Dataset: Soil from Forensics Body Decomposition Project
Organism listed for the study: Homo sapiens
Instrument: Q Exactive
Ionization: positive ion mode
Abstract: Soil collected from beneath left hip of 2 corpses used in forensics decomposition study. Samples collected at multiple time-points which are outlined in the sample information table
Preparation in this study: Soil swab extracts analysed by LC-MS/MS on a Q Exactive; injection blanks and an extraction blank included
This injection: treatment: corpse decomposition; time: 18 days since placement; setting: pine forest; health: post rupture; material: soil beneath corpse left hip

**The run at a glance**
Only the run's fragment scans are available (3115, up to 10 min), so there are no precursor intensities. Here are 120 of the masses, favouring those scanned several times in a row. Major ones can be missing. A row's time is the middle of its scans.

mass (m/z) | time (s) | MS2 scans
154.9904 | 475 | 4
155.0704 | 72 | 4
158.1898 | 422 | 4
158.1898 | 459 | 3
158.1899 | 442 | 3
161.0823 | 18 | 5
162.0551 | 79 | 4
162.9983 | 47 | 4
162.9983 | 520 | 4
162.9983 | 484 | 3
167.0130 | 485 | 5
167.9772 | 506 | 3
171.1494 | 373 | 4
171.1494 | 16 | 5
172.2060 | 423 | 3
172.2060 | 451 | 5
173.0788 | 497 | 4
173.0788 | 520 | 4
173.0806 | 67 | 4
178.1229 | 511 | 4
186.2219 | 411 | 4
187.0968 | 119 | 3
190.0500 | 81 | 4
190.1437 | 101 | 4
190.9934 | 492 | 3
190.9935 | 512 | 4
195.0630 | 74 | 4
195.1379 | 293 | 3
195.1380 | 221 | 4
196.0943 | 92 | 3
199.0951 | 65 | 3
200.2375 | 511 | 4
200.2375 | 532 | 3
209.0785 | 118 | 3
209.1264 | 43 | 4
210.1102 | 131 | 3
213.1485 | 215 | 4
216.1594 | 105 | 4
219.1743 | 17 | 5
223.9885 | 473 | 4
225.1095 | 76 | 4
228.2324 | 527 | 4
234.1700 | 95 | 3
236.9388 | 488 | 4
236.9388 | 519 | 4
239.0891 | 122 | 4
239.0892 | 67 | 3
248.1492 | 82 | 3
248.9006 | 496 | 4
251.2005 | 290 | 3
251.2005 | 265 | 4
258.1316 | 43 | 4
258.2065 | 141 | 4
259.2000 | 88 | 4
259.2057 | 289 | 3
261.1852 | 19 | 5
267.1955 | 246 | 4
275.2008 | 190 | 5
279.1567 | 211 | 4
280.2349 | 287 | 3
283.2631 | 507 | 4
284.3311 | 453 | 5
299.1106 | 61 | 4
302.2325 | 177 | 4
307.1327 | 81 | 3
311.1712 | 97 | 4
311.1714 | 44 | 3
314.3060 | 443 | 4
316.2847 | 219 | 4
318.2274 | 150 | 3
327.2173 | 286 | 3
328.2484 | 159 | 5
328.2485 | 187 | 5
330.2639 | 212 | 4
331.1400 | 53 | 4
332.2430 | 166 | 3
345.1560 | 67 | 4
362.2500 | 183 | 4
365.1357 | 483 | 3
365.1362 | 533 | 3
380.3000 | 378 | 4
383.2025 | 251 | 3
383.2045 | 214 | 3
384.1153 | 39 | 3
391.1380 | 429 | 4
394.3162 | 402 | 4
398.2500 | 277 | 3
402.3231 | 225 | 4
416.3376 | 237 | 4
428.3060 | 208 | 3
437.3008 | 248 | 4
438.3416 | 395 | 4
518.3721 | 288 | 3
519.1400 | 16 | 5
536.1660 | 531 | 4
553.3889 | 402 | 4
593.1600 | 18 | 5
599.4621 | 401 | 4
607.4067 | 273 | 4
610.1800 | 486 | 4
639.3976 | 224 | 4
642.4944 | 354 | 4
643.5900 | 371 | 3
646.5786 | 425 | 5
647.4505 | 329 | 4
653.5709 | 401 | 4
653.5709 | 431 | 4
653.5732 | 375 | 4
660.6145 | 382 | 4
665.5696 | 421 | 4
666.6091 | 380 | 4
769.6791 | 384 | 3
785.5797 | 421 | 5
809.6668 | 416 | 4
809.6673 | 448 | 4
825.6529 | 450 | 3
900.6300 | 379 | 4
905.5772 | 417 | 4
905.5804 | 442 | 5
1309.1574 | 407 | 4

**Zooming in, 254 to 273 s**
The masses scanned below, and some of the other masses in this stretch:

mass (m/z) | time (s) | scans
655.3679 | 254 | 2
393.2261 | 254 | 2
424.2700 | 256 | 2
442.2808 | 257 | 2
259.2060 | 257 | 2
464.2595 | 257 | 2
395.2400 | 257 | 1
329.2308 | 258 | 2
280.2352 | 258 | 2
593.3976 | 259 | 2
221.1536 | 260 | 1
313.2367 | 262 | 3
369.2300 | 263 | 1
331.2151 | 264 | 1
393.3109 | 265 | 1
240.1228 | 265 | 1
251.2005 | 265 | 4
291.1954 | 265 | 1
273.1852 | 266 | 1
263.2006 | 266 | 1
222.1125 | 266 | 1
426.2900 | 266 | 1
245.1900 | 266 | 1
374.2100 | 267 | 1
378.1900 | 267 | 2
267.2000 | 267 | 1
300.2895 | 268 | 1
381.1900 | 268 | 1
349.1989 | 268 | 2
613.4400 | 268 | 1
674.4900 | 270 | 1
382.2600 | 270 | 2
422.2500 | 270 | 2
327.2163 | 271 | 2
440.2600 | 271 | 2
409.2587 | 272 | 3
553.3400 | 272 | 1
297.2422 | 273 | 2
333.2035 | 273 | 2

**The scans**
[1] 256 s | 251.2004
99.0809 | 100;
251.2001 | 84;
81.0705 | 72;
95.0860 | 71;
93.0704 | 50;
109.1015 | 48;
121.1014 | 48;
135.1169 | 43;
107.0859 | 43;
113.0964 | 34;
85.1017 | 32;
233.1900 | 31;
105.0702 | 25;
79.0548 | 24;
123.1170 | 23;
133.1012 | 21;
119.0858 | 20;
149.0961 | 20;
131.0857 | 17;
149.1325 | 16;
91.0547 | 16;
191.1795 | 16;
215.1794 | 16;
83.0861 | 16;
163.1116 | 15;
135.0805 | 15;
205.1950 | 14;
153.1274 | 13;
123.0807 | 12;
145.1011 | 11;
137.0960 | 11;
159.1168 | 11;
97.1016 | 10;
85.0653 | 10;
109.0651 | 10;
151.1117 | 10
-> The ion is C16H27O2+. Confidence 1.00.
Assigned peaks:
251.2001: C16H27O2+ (precursor)
233.1900: C16H25O+ loss of H2O
215.1794: C16H23+ loss of 2 H2O
205.1950: C15H25+ loss of CH2O2
191.1795: C14H23+ loss of C2H4O2
163.1116: C11H15O+ loss of C5H12O
153.1274: C10H17O+ loss of C6H10O
151.1117: C10H15O+ loss of C6H12O
149.1325: C11H17+ loss of C5H10O2
149.0961: C10H13O+ loss of C6H14O
137.0960: C9H13O+ loss of C7H14O
135.0805: C9H11O+ loss of C7H16O
131.0857: C10H11+
123.1170: C9H15+ loss of C7H12O2
123.0807: C8H11O+ loss of C8H16O
119.0858: C9H11+ loss of C7H16O2
113.0964: C7H13O+ loss of C9H14O
109.1015: C8H13+ loss of C8H14O2
109.0651: C7H9O+ loss of C9H18O
107.0859: C8H11+ loss of C8H16O2
105.0702: C8H9+ loss of C8H18O2
99.0809: C6H11O+ loss of C10H16O
97.1016: C7H13+ loss of C9H14O2
95.0860: C7H11+ loss of C9H16O2
93.0704: C7H9+ loss of C9H18O2
91.0547: C7H7+ loss of C9H20O2
85.1017: C6H13+ loss of C10H14O2
85.0653: C5H9O+ loss of C11H18O
83.0861: C6H11+ loss of C10H16O2
81.0705: C6H9+ loss of C10H18O2
79.0548: C6H7+ loss of C10H20O2

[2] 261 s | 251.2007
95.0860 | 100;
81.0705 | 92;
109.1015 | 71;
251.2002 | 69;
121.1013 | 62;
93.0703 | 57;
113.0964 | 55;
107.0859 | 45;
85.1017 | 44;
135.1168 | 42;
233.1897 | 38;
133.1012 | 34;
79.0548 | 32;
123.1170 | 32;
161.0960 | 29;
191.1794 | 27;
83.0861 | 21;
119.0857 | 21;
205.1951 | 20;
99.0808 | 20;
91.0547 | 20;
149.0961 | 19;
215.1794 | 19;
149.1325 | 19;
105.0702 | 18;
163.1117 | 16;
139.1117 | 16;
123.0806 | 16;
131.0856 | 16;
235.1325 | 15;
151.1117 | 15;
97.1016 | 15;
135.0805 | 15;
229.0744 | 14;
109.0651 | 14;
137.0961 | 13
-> The ion is C16H27O2+. Confidence 1.00.
Assigned peaks:
251.2002: C16H27O2+ (precursor)
233.1897: C16H25O+ loss of H2O
215.1794: C16H23+ loss of 2 H2O
205.1951: C15H25+ loss of CH2O2
191.1794: C14H23+ loss of C2H4O2
163.1117: C11H15O+ loss of C5H12O
151.1117: C10H15O+ loss of C6H12O
149.1325: C11H17+ loss of C5H10O2
149.0961: C10H13O+ loss of C6H14O
139.1117: C9H15O+ loss of C7H12O
137.0961: C9H13O+ loss of C7H14O
135.0805: C9H11O+ loss of C7H16O
131.0856: C10H11+
123.1170: C9H15+ loss of C7H12O2
123.0806: C8H11O+ loss of C8H16O
119.0857: C9H11+ loss of C7H16O2
113.0964: C7H13O+ loss of C9H14O
109.1015: C8H13+ loss of C8H14O2
109.0651: C7H9O+ loss of C9H18O
107.0859: C8H11+ loss of C8H16O2
105.0702: C8H9+ loss of C8H18O2
99.0808: C6H11O+ loss of C10H16O
97.1016: C7H13+ loss of C9H14O2
95.0860: C7H11+ loss of C9H16O2
93.0703: C7H9+ loss of C9H18O2
91.0547: C7H7+ loss of C9H20O2
85.1017: C6H13+ loss of C10H14O2
83.0861: C6H11+ loss of C10H16O2
81.0705: C6H9+ loss of C10H18O2
79.0548: C6H7+ loss of C10H20O2

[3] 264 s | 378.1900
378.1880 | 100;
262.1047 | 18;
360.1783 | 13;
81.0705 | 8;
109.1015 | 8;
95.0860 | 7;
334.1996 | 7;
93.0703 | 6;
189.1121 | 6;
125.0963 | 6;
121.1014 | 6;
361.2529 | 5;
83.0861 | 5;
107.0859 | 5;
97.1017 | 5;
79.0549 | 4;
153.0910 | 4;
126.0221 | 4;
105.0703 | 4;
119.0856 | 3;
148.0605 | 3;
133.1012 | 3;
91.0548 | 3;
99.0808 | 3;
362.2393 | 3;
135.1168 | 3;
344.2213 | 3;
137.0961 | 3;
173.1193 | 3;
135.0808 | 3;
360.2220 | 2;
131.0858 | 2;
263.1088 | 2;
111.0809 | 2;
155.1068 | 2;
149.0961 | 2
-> Best ion formula, uncertain: C18H29NNaO6+. Another ion of the same compound would help confirm this. Confidence 0.62.
Assigned peaks:
378.1880: C18H29NNaO6+ (precursor)
360.1783: C18H27NNaO5+ loss of H2O
334.1996: C17H29NNaO4+ loss of CO2
262.1047: C12H17NNaO4+ loss of C6H12O2
189.1121: C9H17O4+ loss of C9H12NNaO2
173.1193: C12H15N+•
155.1068: C9H15O2+
153.0910: C9H13O2+
149.0961: C10H13O+
148.0605: C5H10NO4+
137.0961: C9H13O+
135.0808: C9H11O+
131.0858: C10H11+
119.0856: C9H11+
111.0809: C7H11O+
109.1015: C8H13+
107.0859: C8H11+
105.0703: C8H9+
99.0808: C6H11O+
97.1017: C7H13+
95.0860: C7H11+
93.0703: C7H9+
91.0548: C7H7+
83.0861: C6H11+
81.0705: C6H9+
79.0549: C6H7+

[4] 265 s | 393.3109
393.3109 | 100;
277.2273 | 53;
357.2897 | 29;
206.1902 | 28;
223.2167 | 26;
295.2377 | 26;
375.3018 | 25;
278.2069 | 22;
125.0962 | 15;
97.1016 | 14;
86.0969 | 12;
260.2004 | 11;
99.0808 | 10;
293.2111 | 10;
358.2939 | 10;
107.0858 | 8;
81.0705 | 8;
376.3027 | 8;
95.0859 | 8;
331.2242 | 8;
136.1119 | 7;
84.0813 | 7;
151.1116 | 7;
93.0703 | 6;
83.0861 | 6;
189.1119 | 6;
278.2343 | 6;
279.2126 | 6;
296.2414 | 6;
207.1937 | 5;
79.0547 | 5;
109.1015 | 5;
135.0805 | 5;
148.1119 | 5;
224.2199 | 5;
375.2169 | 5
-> The ion is C23H41N2O3+. Confidence 0.98.
Assigned peaks:
393.3109: C23H41N2O3+ (precursor)
375.3018: C23H39N2O2+ loss of H2O
357.2897: C23H37N2O+ loss of 2 H2O
295.2377: C17H31N2O2+ loss of C6H10O
293.2111: C18H29O3+ loss of C5H12N2
277.2273: C17H29N2O+ loss of C6H12O2
260.2004: C17H26NO+ loss of C6H15NO2
223.2167: C14H27N2+ loss of C9H14O3
206.1902: C14H24N+ loss of C9H17NO3
151.1116: C10H15O+
148.1119: C10H14N+
136.1119: C9H14N+
135.0805: C9H11O+
109.1015: C8H13+
107.0858: C8H11+
99.0808: C6H11O+
97.1016: C7H13+
95.0859: C7H11+
93.0703: C7H9+
86.0969: C5H12N+
84.0813: C5H10N+
83.0861: C6H11+
81.0705: C6H9+
79.0547: C6H7+

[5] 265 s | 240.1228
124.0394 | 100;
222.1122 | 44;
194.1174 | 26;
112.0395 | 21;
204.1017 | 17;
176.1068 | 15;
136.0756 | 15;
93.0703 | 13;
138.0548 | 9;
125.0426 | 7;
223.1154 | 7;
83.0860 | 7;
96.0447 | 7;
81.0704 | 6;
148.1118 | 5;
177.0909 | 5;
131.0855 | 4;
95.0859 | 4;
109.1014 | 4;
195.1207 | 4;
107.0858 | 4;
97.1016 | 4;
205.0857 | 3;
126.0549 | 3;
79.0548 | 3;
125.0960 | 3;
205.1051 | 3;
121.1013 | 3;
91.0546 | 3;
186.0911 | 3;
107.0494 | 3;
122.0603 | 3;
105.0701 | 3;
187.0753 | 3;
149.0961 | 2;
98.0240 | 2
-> C12H18NO4+; most likely C12H17NO4 as [M+H]+. No structure assigned. Confidence 0.97.
Assigned peaks:
222.1122: C12H16NO3+ loss of H2O
204.1017: C12H14NO2+ loss of 2 H2O
194.1174: C11H16NO2+ loss of CH2O2
177.0909: C11H13O2+ loss of CH5NO2
176.1068: C11H14NO+ loss of CH2O2 + H2O
148.1118: C10H14N+ loss of C2H4O4
138.0548: C7H8NO2+ loss of C5H10O2
136.0756: C8H10NO+ loss of C4H8O3
131.0855: C10H11+ loss of C2H7NO4
124.0394: C6H6NO2+ loss of C6H12O2
112.0395: C5H6NO2+ loss of C7H12O2
109.1014: C8H13+ loss of C4H5NO4
96.0447: C5H6NO+ loss of C7H12O3
95.0859: C7H11+ loss of C5H7NO4
93.0703: C7H9+ loss of C5H9NO4
83.0860: C6H11+ loss of C6H7NO4
81.0704: C6H9+ loss of C6H9NO4

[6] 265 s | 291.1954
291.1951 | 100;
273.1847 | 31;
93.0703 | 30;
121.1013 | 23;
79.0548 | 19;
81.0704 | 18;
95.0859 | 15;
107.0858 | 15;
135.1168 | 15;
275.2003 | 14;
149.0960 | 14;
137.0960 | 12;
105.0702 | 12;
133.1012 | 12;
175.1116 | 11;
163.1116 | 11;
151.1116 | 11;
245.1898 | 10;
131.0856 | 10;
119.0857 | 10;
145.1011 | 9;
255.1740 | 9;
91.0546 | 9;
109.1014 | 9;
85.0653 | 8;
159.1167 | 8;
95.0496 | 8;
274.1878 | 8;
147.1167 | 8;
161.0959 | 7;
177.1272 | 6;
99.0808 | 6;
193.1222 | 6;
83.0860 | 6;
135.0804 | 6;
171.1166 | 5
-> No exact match. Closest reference: 6-Oxocativic acid, CC1=CC(=O)C2C(C)(C)CCCC2(C)C1CCC(C)CC(=O)O ([M+H]+ 321.2424), shifted by -30.0470 (-C2H6). So [M+H]+ of C18H26O3. Treat the relationship as a lead only.
Assigned peaks:
291.1951: C18H27O3+ (precursor)
273.1847: C18H25O2+ loss of H2O
255.1740: C18H23O+ loss of 2 H2O
245.1898: C17H25O+ loss of CH2O2
193.1222: C12H17O2+ loss of C6H10O
177.1272: C12H17O+ loss of C6H10O2
163.1116: C11H15O+ loss of C7H12O2
159.1167: C12H15+ loss of C6H12O3
151.1116: C10H15O+ loss of C8H12O2
149.0960: C10H13O+ loss of C8H14O2
147.1167: C11H15+ loss of C7H12O3
145.1011: C11H13+ loss of C7H14O3
137.0960: C9H13O+ loss of C9H14O2
135.0804: C9H11O+ loss of C9H16O2
131.0856: C10H11+ loss of C8H16O3
119.0857: C9H11+ loss of C9H16O3
109.1014: C8H13+ loss of C10H14O3
107.0858: C8H11+ loss of C10H16O3
105.0702: C8H9+ loss of C10H18O3
95.0859: C7H11+ loss of C11H16O3
93.0703: C7H9+ loss of C11H18O3
91.0546: C7H7+
83.0860: C6H11+
81.0704: C6H9+
79.0548: C6H7+

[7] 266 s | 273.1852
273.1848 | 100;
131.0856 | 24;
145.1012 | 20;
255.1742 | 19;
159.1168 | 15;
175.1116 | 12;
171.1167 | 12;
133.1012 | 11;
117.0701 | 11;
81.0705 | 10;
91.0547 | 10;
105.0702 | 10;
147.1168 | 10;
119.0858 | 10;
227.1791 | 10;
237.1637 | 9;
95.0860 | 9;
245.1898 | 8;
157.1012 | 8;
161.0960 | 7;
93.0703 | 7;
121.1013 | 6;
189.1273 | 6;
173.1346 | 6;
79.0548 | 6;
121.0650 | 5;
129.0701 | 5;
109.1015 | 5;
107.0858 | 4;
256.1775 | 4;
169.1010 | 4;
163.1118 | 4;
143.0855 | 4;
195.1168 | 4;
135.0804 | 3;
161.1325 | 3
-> Appears at about the same time as scan 6, and together they fit one molecule, C18H26O3, as [M+H]+ there and [M+H-H2O]+ here. The ion is then C18H25O2+.
Assigned peaks:
273.1848: C18H25O2+ (precursor)
255.1742: C18H23O+ loss of H2O
245.1898: C17H25O+ loss of CO
237.1637: C18H21+ loss of 2 H2O
227.1791: C17H23+ loss of CH2O2
195.1168: C15H15+
189.1273: C13H17O+ loss of C5H8O
175.1116: C12H15O+ loss of C6H10O
171.1167: C13H15+ loss of C5H10O2
169.1010: C13H13+ loss of C5H12O2
163.1118: C11H15O+ loss of C7H10O
161.1325: C12H17+ loss of C6H8O2
161.0960: C11H13O+ loss of C7H12O
159.1168: C12H15+ loss of C6H10O2
157.1012: C12H13+ loss of C6H12O2
147.1168: C11H15+ loss of C7H10O2
145.1012: C11H13+ loss of C7H12O2
143.0855: C11H11+ loss of C7H14O2
135.0804: C9H11O+ loss of C9H14O
131.0856: C10H11+ loss of C8H14O2
129.0701: C10H9+ loss of C8H16O2
121.0650: C8H9O+ loss of C10H16O
119.0858: C9H11+ loss of C9H14O2
117.0701: C9H9+ loss of C9H16O2
109.1015: C8H13+ loss of C10H12O2
107.0858: C8H11+ loss of C10H14O2
105.0702: C8H9+ loss of C10H16O2
95.0860: C7H11+ loss of C11H14O2
93.0703: C7H9+ loss of C11H16O2
91.0547: C7H7+ loss of C11H18O2
81.0705: C6H9+ loss of C12H16O2
79.0548: C6H7+ loss of C12H18O2

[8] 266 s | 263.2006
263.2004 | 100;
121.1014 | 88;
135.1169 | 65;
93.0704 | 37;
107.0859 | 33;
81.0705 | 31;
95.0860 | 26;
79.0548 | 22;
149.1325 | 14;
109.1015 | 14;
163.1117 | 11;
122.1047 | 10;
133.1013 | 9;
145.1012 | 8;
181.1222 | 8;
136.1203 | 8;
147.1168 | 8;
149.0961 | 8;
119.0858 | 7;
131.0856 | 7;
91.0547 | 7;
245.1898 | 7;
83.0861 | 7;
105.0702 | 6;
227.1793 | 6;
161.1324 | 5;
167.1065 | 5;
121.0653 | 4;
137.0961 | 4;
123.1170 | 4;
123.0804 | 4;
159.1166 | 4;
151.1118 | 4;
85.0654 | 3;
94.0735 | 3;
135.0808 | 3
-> The ion is C17H27O2+. Confidence 1.00.
Assigned peaks:
263.2004: C17H27O2+ (precursor)
245.1898: C17H25O+ loss of H2O
227.1793: C17H23+ loss of 2 H2O
181.1222: C11H17O2+ loss of C6H10
167.1065: C10H15O2+ loss of C7H12
163.1117: C11H15O+ loss of C6H12O
161.1324: C12H17+ loss of C5H10O2
159.1166: C12H15+ loss of C5H12O2
151.1118: C10H15O+ loss of C7H12O
149.1325: C11H17+ loss of C6H10O2
149.0961: C10H13O+ loss of C7H14O
147.1168: C11H15+ loss of C6H12O2
145.1012: C11H13+ loss of C6H14O2
137.0961: C9H13O+ loss of C8H14O
131.0856: C10H11+ loss of C7H16O2
123.1170: C9H15+ loss of C8H12O2
123.0804: C8H11O+ loss of C9H16O
121.0653: C8H9O+ loss of C9H18O
119.0858: C9H11+ loss of C8H16O2
109.1015: C8H13+ loss of C9H14O2
107.0859: C8H11+ loss of C9H16O2
105.0702: C8H9+ loss of C9H18O2
95.0860: C7H11+ loss of C10H16O2
93.0704: C7H9+ loss of C10H18O2
91.0547: C7H7+ loss of C10H20O2
83.0861: C6H11+ loss of C11H16O2
81.0705: C6H9+ loss of C11H18O2
79.0548: C6H7+ loss of C11H20O2

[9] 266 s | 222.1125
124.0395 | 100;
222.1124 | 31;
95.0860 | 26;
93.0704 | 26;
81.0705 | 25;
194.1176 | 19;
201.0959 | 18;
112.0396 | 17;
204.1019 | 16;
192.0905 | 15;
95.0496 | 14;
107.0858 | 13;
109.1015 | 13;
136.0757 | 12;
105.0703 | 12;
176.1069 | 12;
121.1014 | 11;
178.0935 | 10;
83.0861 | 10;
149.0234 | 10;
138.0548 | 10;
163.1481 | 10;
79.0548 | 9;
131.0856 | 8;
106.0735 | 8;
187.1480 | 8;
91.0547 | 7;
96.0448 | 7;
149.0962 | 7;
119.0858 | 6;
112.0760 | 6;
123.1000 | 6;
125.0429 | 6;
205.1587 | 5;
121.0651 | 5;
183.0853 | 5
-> The ion is C12H16NO3+. Confidence 1.00.
Assigned peaks:
222.1124: C12H16NO3+ (precursor)
204.1019: C12H14NO2+ loss of H2O
194.1176: C11H16NO2+ loss of CO
176.1069: C11H14NO+ loss of CH2O2
149.0962: C10H13O+ loss of C2H3NO2
149.0234: C8H5O3+ loss of C4H11N
138.0548: C7H8NO2+ loss of C5H8O
136.0757: C8H10NO+ loss of C4H6O2
131.0856: C10H11+ loss of C2H5NO3
124.0395: C6H6NO2+ loss of C6H10O
121.0651: C8H9O+ loss of C4H7NO2
119.0858: C9H11+ loss of C3H5NO3
112.0760: C6H10NO+ loss of C6H6O2
112.0396: C5H6NO2+ loss of C7H10O
109.1015: C8H13+ loss of C4H3NO3
107.0858: C8H11+ loss of C4H5NO3
105.0703: C8H9+ loss of C4H7NO3
96.0448: C5H6NO+ loss of C7H10O2
95.0860: C7H11+ loss of C5H5NO3
95.0496: C6H7O+ loss of C6H9NO2
93.0704: C7H9+ loss of C5H7NO3
91.0547: C7H7+ loss of C5H9NO3
83.0861: C6H11+ loss of C6H5NO3
81.0705: C6H9+ loss of C6H7NO3
79.0548: C6H7+ loss of C6H9NO3

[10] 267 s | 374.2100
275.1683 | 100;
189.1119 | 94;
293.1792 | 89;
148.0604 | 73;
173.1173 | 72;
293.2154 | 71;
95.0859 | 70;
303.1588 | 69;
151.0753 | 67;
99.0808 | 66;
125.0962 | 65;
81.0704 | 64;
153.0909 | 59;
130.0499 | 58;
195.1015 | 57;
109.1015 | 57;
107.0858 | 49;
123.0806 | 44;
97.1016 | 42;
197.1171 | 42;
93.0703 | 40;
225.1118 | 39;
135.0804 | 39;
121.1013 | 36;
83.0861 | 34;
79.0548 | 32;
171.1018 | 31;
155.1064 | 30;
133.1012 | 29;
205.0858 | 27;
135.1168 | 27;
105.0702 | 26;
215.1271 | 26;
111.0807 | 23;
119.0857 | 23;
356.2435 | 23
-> By mass alone: 171.1018 C9H15O3+, 135.0804 C9H11O+, 130.0499 C5H8NO3+, 123.0806 C8H11O+, 119.0857 C9H11+, 111.0807 C7H11O+, 109.1015 C8H13+, 107.0858 C8H11+, 105.0702 C8H9+, 99.0808 C6H11O+, 97.1016 C7H13+, 95.0859 C7H11+, 93.0703 C7H9+, 83.0861 C6H11+, 81.0704 C6H9+, 79.0548 C6H7+. No formula scored well. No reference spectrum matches.

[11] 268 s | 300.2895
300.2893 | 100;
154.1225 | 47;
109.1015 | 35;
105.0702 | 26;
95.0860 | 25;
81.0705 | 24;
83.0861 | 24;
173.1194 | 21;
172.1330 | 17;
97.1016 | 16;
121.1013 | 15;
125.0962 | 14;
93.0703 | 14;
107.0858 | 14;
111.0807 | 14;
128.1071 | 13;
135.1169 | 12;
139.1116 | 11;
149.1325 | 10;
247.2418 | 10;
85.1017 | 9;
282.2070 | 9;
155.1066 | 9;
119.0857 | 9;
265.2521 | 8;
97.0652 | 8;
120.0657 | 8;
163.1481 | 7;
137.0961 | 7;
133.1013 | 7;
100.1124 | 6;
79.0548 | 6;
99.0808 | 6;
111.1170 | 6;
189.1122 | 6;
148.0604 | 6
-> The ion is C18H38NO2+. Confidence 0.95.
Assigned peaks:
300.2893: C18H38NO2+ (precursor)
265.2521: C18H33O+ loss of H2O + NH3
247.2418: C18H31+ loss of 2 H2O + NH3
172.1330: C9H18NO2+ loss of C9H20
163.1481: C12H19+
155.1066: C9H15O2+
154.1225: C9H16NO+
149.1325: C11H17+
139.1116: C9H15O+
137.0961: C9H13O+
119.0857: C9H11+
111.1170: C8H15+ loss of C10H23NO2
111.0807: C7H11O+
109.1015: C8H13+
107.0858: C8H11+
105.0702: C8H9+
99.0808: C6H11O+
97.1016: C7H13+
97.0652: C6H9O+
95.0860: C7H11+
93.0703: C7H9+
85.1017: C6H13+
83.0861: C6H11+
81.0705: C6H9+
79.0548: C6H7+

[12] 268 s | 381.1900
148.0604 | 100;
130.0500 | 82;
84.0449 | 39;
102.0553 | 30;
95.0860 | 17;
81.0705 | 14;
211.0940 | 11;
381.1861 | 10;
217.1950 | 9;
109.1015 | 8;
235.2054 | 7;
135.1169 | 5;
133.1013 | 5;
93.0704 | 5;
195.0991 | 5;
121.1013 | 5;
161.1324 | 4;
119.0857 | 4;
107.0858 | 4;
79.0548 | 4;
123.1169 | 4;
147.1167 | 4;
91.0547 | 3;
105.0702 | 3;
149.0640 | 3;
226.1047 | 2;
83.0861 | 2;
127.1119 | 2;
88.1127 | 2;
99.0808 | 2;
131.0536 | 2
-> Best ion formula, uncertain: C20H29O7+. This spectrum alone may not be enough to confirm it. Some main peaks are unassigned, so the spectrum may be mixed.

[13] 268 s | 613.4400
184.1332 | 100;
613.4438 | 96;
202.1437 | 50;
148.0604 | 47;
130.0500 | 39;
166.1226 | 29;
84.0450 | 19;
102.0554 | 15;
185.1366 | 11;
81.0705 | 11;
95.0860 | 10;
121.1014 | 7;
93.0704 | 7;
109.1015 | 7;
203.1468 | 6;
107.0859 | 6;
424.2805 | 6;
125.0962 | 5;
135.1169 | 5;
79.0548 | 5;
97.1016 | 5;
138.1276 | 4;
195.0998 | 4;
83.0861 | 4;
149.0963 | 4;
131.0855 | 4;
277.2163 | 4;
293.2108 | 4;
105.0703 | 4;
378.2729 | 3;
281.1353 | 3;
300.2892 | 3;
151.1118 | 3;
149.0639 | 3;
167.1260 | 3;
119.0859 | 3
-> By mass alone: 130.0500 C5H8NO3+, 109.1015 C8H13+, 107.0859 C8H11+, 102.0554 C4H8NO2+, 95.0860 C7H11+, 93.0704 C7H9+, 84.0450 C4H6NO+, 81.0705 C6H9+. No formula scored well. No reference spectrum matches.

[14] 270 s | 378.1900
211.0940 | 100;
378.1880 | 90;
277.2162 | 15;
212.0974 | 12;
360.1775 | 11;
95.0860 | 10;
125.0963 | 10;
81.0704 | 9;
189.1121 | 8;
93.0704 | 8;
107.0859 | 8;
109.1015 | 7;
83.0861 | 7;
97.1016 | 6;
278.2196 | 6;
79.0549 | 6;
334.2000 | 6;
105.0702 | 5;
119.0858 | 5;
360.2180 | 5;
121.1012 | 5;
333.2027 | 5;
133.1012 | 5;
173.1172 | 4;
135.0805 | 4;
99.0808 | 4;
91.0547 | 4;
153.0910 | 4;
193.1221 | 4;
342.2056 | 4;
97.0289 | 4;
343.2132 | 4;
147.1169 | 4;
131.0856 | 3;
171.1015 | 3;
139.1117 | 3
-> By mass alone: 109.1015 C8H13+, 107.0859 C8H11+, 105.0702 C8H9+, 97.1016 C7H13+, 95.0860 C7H11+, 93.0704 C7H9+, 83.0861 C6H11+, 81.0704 C6H9+, 79.0549 C6H7+. Tentative formulas, best first: C18H29NNaO6+ 0.12. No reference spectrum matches.

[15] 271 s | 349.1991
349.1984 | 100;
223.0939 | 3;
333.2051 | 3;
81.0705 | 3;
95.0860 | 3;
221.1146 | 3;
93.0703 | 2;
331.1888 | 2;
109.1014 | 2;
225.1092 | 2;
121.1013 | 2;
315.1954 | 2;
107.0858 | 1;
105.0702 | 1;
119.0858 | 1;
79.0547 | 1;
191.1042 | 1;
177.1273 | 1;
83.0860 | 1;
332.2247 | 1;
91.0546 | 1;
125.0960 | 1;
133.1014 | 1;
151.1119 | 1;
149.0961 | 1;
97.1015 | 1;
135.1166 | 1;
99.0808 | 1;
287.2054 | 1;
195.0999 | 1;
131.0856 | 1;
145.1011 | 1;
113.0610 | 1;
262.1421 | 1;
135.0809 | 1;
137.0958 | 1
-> Best ion formula, uncertain: C18H30NaO5+. Confidence 0.57.
Assigned peaks:
349.1984: C18H30NaO5+ (precursor)
331.1888: C18H28NaO4+ loss of H2O
223.0939: C10H16NaO4+ loss of C8H14O
221.1146: C11H18NaO3+ loss of C7H12O2
195.0999: C9H16NaO3+ loss of C9H14O2
191.1042: C10H16NaO2+ loss of C8H14O3
177.1273: C12H17O+ loss of C6H13NaO4
151.1119: C10H15O+ loss of C8H15NaO4
149.0961: C10H13O+
145.1011: C11H13+
137.0958: C9H13O+
135.0809: C9H11O+
131.0856: C10H11+
119.0858: C9H11+
109.1014: C8H13+
107.0858: C8H11+
105.0702: C8H9+
99.0808: C6H11O+
97.1015: C7H13+
95.0860: C7H11+
93.0703: C7H9+
91.0546: C7H7+
83.0860: C6H11+
81.0705: C6H9+
79.0547: C6H7+

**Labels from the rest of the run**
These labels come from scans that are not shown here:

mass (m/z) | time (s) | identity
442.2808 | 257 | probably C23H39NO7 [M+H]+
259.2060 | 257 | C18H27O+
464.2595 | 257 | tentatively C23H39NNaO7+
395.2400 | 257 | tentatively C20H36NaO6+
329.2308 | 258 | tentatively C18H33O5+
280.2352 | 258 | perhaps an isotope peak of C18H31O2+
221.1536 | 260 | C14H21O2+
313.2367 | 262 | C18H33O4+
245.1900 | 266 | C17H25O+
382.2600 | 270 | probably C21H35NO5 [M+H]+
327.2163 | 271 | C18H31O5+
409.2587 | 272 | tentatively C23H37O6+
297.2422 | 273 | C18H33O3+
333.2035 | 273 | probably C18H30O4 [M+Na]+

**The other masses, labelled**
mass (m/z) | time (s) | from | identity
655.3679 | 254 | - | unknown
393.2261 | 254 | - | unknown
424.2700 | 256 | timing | probably [M+H-H2O]+ of the molecule that gives 442.2808 (C23H39NO7)
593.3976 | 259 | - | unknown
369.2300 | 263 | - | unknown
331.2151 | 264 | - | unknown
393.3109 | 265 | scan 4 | C23H41N2O3+
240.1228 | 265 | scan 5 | probably C12H17NO4 [M+H]+
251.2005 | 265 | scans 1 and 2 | C16H27O2+
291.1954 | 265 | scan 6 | probably C18H26O3 [M+H]+
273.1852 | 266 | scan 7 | C18H25O2+
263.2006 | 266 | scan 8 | C17H27O2+
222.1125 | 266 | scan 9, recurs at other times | C12H16NO3+ (perhaps background, or a peak's tail)
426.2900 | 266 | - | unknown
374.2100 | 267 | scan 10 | unknown
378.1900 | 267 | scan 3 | tentatively C18H29NNaO6+
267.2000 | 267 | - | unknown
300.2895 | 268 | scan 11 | C18H38NO2+
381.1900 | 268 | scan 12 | tentatively C20H29O7+ (the spectrum may be mixed)
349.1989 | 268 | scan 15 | tentatively C18H30NaO5+
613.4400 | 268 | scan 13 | unknown
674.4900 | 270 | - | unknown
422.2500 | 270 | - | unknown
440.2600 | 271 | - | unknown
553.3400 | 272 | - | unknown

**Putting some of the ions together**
- At 257 s, 2 masses probably come from one molecule, C23H39NO7: 442.2808 [M+H]+ and 424.2700 [M+H-H2O]+.